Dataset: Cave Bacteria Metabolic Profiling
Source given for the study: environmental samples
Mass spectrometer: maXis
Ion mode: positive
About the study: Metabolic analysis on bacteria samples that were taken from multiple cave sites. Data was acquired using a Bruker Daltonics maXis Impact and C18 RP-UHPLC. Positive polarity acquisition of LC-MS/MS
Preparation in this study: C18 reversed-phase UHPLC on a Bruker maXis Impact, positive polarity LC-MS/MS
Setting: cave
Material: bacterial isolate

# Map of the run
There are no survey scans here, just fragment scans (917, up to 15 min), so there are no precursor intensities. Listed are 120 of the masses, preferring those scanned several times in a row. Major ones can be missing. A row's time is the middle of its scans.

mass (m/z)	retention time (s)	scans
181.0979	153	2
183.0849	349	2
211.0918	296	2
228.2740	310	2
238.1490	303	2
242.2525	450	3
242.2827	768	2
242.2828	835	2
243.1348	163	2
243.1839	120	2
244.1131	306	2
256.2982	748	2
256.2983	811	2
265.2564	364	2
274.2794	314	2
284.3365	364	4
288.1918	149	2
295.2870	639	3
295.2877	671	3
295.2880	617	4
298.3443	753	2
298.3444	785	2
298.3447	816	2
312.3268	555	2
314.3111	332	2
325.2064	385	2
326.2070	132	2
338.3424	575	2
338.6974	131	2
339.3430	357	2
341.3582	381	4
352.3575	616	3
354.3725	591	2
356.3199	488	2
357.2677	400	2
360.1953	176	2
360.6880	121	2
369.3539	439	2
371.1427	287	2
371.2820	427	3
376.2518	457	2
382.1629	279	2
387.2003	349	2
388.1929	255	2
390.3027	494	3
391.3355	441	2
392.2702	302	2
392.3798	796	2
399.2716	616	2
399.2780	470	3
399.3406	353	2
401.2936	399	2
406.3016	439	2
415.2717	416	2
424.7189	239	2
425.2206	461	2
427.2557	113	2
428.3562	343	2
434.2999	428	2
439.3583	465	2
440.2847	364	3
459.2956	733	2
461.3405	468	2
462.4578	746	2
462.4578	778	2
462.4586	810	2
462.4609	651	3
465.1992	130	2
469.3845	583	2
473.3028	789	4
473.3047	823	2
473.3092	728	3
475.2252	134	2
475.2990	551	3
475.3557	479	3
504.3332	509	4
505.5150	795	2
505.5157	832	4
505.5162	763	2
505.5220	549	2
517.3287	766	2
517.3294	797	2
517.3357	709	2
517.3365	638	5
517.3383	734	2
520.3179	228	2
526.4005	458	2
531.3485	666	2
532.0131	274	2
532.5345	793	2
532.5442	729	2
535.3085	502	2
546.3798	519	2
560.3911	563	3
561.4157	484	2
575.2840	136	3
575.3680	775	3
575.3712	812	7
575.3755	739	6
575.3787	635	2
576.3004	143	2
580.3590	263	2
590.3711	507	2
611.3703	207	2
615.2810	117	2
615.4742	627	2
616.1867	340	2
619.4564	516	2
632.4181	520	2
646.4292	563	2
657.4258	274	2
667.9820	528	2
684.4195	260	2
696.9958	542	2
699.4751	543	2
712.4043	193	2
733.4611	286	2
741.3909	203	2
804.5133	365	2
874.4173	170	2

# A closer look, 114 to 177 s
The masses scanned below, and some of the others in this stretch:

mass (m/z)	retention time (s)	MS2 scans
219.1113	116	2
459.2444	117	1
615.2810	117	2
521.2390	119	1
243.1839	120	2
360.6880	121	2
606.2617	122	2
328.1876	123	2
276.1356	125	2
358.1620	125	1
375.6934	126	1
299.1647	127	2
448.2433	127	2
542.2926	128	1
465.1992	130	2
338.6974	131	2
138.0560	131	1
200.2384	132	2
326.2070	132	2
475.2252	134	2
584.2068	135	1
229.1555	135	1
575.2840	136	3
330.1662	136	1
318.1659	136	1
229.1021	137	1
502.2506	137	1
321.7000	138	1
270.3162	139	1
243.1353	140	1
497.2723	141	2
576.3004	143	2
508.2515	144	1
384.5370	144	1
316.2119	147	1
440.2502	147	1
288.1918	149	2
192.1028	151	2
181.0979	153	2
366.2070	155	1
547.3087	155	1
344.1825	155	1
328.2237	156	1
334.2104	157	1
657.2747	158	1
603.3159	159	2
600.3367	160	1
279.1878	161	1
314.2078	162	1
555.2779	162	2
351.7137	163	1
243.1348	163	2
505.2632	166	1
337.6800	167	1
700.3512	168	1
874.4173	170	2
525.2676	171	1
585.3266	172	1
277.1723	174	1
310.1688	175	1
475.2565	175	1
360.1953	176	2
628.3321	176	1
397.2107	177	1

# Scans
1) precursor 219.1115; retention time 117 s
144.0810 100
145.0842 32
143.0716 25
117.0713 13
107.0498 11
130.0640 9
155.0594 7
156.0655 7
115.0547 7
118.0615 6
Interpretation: Best ion formula, uncertain: C12H15N2O2+. This scan alone may not settle the call. Estimated probability 0.72.
Peaks: 107.0498 = C7H7O+; 115.0547 = C9H7+; 117.0713 = C9H9+; 130.0640 = C9H8N+; 144.0810 = C10H10N+; 155.0594 = C10H7N2+

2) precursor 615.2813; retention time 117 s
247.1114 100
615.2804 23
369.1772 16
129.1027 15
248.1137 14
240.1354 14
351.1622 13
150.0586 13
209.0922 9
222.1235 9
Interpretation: C26H43N6O9S+; most likely C26H42N6O9S as [M+H]+. No structure assigned. Estimated probability 0.89. Likely class: Polypeptides.
Peaks: 129.1027 = C6H13N2O+; 150.0586 = C5H12NO2S+; 209.0922 = C10H13N2O3+; 222.1235 = C11H16N3O2+; 615.2804 = precursor

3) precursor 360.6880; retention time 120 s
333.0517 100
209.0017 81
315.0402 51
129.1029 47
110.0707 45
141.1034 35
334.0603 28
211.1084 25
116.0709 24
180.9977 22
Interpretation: Fragments with one fitting formula: 116.0709 C5H10NO2+. No confident formula. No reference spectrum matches.

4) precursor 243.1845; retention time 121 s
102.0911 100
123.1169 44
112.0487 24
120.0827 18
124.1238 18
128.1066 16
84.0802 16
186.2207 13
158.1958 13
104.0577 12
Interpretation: Fragments with one fitting formula: 84.0802 C5H10N+. No confident formula. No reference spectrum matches.

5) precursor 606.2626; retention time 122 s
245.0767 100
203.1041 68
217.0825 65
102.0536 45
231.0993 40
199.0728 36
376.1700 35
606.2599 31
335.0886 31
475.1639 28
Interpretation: C24H40N5O13+; most likely C24H39N5O13 as [M+H]+. No structure assigned. Estimated probability 0.89.
Peaks: 199.0728 = C8H11N2O4+; 203.1041 = C8H15N2O4+; 217.0825 = C8H13N2O5+; 245.0767 = C9H13N2O6+; 475.1639 = C18H27N4O11+; 606.2599 = precursor

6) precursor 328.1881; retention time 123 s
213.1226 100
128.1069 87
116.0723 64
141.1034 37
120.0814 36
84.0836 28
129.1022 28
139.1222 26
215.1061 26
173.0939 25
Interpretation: Fragments with one fitting formula: 116.0723 C5H10NO2+. No confident formula. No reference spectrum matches.

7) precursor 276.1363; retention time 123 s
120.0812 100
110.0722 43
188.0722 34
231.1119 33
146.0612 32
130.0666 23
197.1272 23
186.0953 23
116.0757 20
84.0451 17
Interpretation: Best ion formula, uncertain: C14H18N3O3+. This scan alone may not settle the call. Estimated probability 0.66.
Peaks: 84.0451 = C4H6NO+; 110.0722 = C5H8N3+; 120.0812 = C8H10N+; 130.0666 = C9H8N+; 146.0612 = C9H8NO+; 188.0722 = C11H10NO2+; 231.1119 = C13H15N2O2+
Candidates for C14H17N3O3 [M+H]+, with the chance of each: Alanyl-tryptophan, CC(N)C(=O)NC(Cc1c[nH]c2ccccc12)C(=O)O (0.24); not listed (0.76)

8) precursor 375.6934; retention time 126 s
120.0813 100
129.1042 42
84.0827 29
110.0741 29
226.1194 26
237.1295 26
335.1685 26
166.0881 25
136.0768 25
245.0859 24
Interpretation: Fragments with one fitting formula: 129.1042 C6H13N2O+, 84.0827 C5H10N+. No confident formula. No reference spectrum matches.

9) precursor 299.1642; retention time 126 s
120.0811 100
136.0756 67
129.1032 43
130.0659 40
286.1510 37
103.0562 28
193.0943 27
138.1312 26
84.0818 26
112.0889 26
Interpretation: Fragments with one fitting formula: 84.0818 C5H10N+. No confident formula. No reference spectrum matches.

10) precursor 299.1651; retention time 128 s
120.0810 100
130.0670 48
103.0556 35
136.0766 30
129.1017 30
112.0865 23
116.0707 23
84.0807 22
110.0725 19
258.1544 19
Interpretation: Fragments with one fitting formula: 84.0807 C5H10N+. No confident formula. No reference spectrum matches.

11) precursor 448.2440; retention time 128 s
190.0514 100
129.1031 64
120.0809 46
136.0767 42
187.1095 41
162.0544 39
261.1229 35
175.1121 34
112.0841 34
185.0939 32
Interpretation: No confident formula. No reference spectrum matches.

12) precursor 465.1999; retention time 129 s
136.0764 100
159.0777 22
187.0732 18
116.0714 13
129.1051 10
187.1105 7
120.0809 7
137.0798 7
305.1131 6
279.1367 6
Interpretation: C21H29N4O8+; most likely C21H28N4O8 as [M+H]+. No structure assigned. This scan alone may not settle the call. Estimated probability 0.93.
Peaks: 116.0714 = C5H10NO2+; 120.0809 = C8H10N+; 136.0764 = C8H10NO+; 159.0777 = C6H11N2O3+; 187.0732 = C7H11N2O4+; 305.1131 = C15H17N2O5+

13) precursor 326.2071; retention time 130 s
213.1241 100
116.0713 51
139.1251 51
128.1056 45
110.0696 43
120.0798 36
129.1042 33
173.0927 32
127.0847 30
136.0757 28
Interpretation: C16H28N3O4+; most likely C16H27N3O4 as [M+H]+. No structure assigned. This scan alone may not settle the call. Estimated probability 0.73.
Peaks: 110.0696 = C5H8N3+; 116.0713 = C5H10NO2+; 120.0798 = C8H10N+; 128.1056 = C7H14NO+; 129.1042 = C6H13N2O+; 136.0757 = C8H10NO+; 173.0927 = C7H13N2O3+; 213.1241 = C10H17N2O3+
Candidates for C16H27N3O4 [M+H]+, with the chance of each: Pro-Pro-Ile, CCC(C)C(NC(=O)C1CCCN1C(=O)C1CCCN1)C(=O)O (0.10); CC(C)C(NC(=O)C1CCN(C(=O)C2CCCN2)CC1)C(=O)O (0.05); Ile-Pro-Pro, CCC(C)C(N)C(=O)N1CCCC1C(=O)N1CCCC1C(=O)O (0.04); not listed (0.81)

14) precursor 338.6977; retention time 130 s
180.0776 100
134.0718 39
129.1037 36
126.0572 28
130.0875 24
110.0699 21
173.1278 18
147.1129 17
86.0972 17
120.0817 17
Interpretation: Fragments with one fitting formula: 86.0972 C5H12N+. No confident formula. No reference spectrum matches.

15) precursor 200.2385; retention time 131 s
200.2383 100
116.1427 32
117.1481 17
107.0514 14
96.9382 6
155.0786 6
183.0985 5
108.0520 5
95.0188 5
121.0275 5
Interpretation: Fragments with one fitting formula: 116.1427 C7H18N+. No confident formula. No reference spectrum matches.

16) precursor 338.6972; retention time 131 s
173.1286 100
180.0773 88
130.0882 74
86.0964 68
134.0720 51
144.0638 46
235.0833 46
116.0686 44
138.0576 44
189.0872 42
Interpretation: Fragments with one fitting formula: 130.0882 C6H12NO2+, 86.0964 C5H12N+. No confident formula. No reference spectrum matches.

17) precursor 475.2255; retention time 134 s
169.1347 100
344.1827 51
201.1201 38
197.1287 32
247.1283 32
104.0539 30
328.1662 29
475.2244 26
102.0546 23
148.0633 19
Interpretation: Fragments with one fitting formula: 102.0546 C4H8NO2+. No confident formula. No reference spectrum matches.

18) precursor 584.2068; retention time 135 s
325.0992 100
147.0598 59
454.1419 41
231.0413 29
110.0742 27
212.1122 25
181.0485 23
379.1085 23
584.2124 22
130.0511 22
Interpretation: Ranked ion formulas (unconfirmed): C29H34N3O8S+, score 0.18. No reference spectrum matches.

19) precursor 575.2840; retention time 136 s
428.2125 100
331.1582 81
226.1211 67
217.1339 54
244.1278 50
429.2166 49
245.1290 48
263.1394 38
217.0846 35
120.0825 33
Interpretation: Tentatively NC(=O)CCC(NC(=O)C1CCCN1C(=O)C1CCCN1C(=O)C(N)Cc1ccccc1)C(=O)NC(CO)C(=O)O or a related isomer (C27H38N6O8, [M+H]+). Estimated probability 0.64. Likely class: Polypeptides. This scan alone may not settle the call.
Peaks: 120.0825 = C8H10N+; 217.1339 = C13H17N2O+; 245.1290 = C14H17N2O2+; 263.1394 = C14H19N2O3+

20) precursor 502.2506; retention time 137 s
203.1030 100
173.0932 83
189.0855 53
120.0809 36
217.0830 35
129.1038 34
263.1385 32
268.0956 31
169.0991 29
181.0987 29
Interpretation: C21H36N5O9+; most likely C21H35N5O9 as [M+H]+. No structure assigned. This scan alone may not settle the call. Estimated probability 0.82.
Peaks: 120.0809 = C8H10N+; 129.1038 = C6H13N2O+; 169.0991 = C8H13N2O2+; 173.0932 = C7H13N2O3+; 181.0987 = C9H13N2O2+; 203.1030 = C8H15N2O4+; 217.0830 = C8H13N2O5+; 263.1385 = C14H19N2O3+

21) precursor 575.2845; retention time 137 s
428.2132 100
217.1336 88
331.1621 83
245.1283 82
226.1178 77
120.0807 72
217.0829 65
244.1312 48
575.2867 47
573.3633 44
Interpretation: Tentatively NC(=O)CCC(NC(=O)C1CCCN1C(=O)C1CCCN1C(=O)C(N)Cc1ccccc1)C(=O)NC(CO)C(=O)O or a related isomer (C27H38N6O8, [M+H]+). Estimated probability 0.65. Likely class: Polypeptides. This scan alone may not settle the call.
Peaks: 120.0807 = C8H10N+; 217.1336 = C13H17N2O+; 226.1178 = C10H16N3O3+; 245.1283 = C14H17N2O2+; 575.2867 = precursor

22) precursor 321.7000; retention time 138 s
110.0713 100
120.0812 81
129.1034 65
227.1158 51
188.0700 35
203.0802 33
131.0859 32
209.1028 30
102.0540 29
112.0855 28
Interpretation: Fragments with one fitting formula: 102.0540 C4H8NO2+. No confident formula. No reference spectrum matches.

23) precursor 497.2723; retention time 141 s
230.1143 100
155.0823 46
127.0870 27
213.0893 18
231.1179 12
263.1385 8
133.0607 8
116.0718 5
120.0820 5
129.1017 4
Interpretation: Tentatively CCC(C)C(NC(=O)C1CCCN1C(=O)CN)C(=O)N1CCCC1C(=O)NC(CC(N)=O)C(=O)O or a related isomer (C22H36N6O7, [M+H]+). Estimated probability 0.52. Likely class: Polypeptides.
Peaks: 116.0718 = C5H10NO2+; 120.0820 = C8H10N+; 127.0870 = C6H11N2O+; 129.1017 = C6H13N2O+; 133.0607 = C4H9N2O3+; 155.0823 = C7H11N2O2+; 230.1143 = C9H16N3O4+; 263.1385 = C14H19N2O3+

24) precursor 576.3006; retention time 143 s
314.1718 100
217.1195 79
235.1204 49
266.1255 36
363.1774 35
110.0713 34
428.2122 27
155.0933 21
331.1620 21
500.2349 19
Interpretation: No confident formula. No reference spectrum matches.

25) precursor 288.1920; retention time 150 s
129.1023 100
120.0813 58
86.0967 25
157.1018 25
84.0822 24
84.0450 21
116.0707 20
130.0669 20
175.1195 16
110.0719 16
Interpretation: C13H26N3O4+; most likely C13H25N3O4 as [M+H]+. No structure assigned. This scan alone may not settle the call. Estimated probability 0.86.
Peaks: 84.0450 = C4H6NO+; 84.0822 = C5H10N+; 86.0967 = C5H12N+; 110.0719 = C5H8N3+; 116.0707 = C5H10NO2+; 120.0813 = C8H10N+; 129.1023 = C6H13N2O+; 130.0669 = C9H8N+; 157.1018 = C12H13+
Candidates for C13H25N3O4 [M+H]+, with the chance of each: Ile-Gly-Val, CCC(C)C(N)C(=O)NCC(=O)NC(C(=O)O)C(C)C (0.11); not listed (0.89)

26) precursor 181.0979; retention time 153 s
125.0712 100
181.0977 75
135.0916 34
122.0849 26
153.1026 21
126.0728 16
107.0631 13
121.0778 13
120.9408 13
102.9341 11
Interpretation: Best ion formula, uncertain: C9H13N2O2+. Estimated probability 0.82.
Peaks: 121.0778 = C7H9N2+; 125.0712 = C6H9N2O+; 135.0916 = C8H11N2+; 153.1026 = C8H13N2O+; 181.0977 = precursor

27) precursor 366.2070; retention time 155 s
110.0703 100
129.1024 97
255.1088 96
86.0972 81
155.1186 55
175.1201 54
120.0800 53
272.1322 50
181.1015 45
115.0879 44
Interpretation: Fragments with one fitting formula: 115.0879 C5H11N2O+, 86.0972 C5H12N+. No confident formula. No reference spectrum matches.

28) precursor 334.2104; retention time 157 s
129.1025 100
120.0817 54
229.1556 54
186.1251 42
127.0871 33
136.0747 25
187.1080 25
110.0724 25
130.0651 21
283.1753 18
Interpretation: No confident formula. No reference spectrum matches.

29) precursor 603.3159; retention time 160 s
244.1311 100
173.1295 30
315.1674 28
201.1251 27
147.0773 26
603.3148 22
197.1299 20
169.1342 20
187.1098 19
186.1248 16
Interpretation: C29H43N6O8+; most likely C29H42N6O8 as [M+H]+. No structure assigned. Estimated probability 0.75.
Peaks: 147.0773 = C5H11N2O3+; 169.1342 = C9H17N2O+; 173.1295 = C8H17N2O2+; 186.1248 = C8H16N3O2+; 197.1299 = C10H17N2O2+; 201.1251 = C9H17N2O3+; 603.3148 = precursor
Candidates for C29H42N6O8 [M+H]+, with the chance of each: CC(C)C(N)C(=O)N1CCCC1C(=O)NC(Cc1ccc(O)cc1)C(=O)N1CCCC1C(=O)NC(CCC(N)=O)C(=O)O (0.39); CC(C)C(NC(=O)C1CCCN1)C(=O)NC(Cc1ccc(O)cc1)C(=O)NC(CCC(N)=O)C(=O)N1CCCC1C(=O)O (in silico) (0.04); not listed (0.57)

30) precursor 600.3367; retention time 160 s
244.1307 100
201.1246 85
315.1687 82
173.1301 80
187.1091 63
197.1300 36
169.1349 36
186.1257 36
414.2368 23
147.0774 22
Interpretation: No confident formula. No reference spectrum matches.

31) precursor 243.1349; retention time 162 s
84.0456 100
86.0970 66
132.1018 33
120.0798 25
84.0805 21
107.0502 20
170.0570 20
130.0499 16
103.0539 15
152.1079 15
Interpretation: Best ion formula, uncertain: C11H19N2O4+. Estimated probability 0.58. Likely class: Carboxylic acids and derivatives.
Peaks: 84.0456 = C4H6NO+; 84.0805 = C5H10N+; 86.0970 = C5H12N+; 103.0539 = C8H7+; 107.0502 = C7H7O+; 120.0798 = C8H10N+; 130.0499 = C5H8NO3+; 132.1018 = C6H14NO2+; 152.1079 = C9H14NO+
Candidates for C11H18N2O4 [M+H]+, with the chance of each: Pyroglutamylleucine, CC(C)CC(NC(=O)C1CCC(=O)N1)C(=O)O (0.10); not listed (0.90)

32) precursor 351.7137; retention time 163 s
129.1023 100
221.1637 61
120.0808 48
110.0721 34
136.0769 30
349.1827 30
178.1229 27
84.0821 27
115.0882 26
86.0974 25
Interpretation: Fragments with one fitting formula: 115.0882 C5H11N2O+, 86.0974 C5H12N+, 84.0821 C5H10N+. No confident formula. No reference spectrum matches.

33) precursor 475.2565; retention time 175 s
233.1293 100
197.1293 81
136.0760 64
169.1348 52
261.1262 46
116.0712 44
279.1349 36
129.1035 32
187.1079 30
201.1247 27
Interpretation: C24H35N4O6+; most likely C24H34N4O6 as [M+H]+. No structure assigned. Estimated probability 0.90. Likely class: Polypeptides. This scan alone may not settle the call.
Peaks: 116.0712 = C5H10NO2+; 129.1035 = C6H13N2O+; 136.0760 = C8H10NO+; 169.1348 = C9H17N2O+; 187.1079 = C8H15N2O3+; 197.1293 = C10H17N2O2+; 201.1247 = C9H17N2O3+; 233.1293 = C13H17N2O2+
Candidates for C24H34N4O6 [M+H]+, with the chance of each: CC(C)C(N)C(=O)N1CCCC1C(=O)NC(Cc1ccc(O)cc1)C(=O)N1CCCC1C(=O)O (in silico) (0.15); not listed (0.85)

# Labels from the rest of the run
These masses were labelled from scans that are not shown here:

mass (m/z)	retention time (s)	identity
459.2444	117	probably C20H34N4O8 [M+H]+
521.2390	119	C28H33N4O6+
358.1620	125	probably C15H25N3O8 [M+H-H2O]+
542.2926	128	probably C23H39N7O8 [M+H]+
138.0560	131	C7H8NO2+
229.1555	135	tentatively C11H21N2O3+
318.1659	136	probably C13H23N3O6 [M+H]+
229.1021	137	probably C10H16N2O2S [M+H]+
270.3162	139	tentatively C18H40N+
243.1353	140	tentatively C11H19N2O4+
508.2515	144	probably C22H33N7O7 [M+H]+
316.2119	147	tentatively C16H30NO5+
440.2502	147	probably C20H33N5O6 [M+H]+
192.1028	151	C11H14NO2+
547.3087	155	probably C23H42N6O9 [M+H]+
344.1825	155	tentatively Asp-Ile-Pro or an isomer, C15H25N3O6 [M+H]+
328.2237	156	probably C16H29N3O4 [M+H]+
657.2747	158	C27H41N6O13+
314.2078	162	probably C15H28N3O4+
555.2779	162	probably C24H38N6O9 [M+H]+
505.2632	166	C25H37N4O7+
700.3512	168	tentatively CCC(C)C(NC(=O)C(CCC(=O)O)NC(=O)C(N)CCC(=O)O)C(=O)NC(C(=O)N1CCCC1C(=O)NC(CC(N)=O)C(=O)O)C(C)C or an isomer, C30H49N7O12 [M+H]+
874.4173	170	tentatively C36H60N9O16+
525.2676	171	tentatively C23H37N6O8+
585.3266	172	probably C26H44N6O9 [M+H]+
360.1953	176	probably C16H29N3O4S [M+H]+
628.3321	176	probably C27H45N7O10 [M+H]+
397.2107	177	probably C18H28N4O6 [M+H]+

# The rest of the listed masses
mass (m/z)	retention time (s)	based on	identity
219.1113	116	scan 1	tentatively C12H15N2O2+
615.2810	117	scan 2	probably C26H42N6O9S [M+H]+
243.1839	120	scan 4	unknown
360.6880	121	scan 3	unknown
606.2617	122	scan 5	probably C24H39N5O13 [M+H]+
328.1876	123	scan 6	unknown
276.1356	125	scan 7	tentatively C14H18N3O3+
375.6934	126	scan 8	unknown
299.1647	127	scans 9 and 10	unknown
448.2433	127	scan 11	unknown
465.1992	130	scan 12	probably C21H28N4O8 [M+H]+
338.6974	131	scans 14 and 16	unknown
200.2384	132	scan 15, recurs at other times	unknown (perhaps background, or a peak's tail)
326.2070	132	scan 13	probably C16H27N3O4 [M+H]+
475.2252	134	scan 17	unknown
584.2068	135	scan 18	unknown
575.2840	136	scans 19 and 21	tentatively NC(=O)CCC(NC(=O)C1CCCN1C(=O)C1CCCN1C(=O)C(N)Cc1ccccc1)C(=O)NC(CO)C(=O)O or an isomer, C27H38N6O8 [M+H]+
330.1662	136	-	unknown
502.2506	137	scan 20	probably C21H35N5O9 [M+H]+
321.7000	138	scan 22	unknown
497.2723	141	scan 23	tentatively CCC(C)C(NC(=O)C1CCCN1C(=O)CN)C(=O)N1CCCC1C(=O)NC(CC(N)=O)C(=O)O or an isomer, C22H36N6O7 [M+H]+
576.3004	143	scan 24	unknown
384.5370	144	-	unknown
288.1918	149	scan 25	probably C13H25N3O4 [M+H]+
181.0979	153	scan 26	tentatively C9H13N2O2+
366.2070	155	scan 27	unknown
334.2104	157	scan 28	unknown
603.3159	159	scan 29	probably C29H42N6O8 [M+H]+
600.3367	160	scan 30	unknown
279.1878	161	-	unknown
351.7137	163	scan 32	unknown
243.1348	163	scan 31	tentatively C11H19N2O4+
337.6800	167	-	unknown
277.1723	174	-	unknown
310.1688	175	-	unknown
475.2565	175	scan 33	probably C24H34N4O6 [M+H]+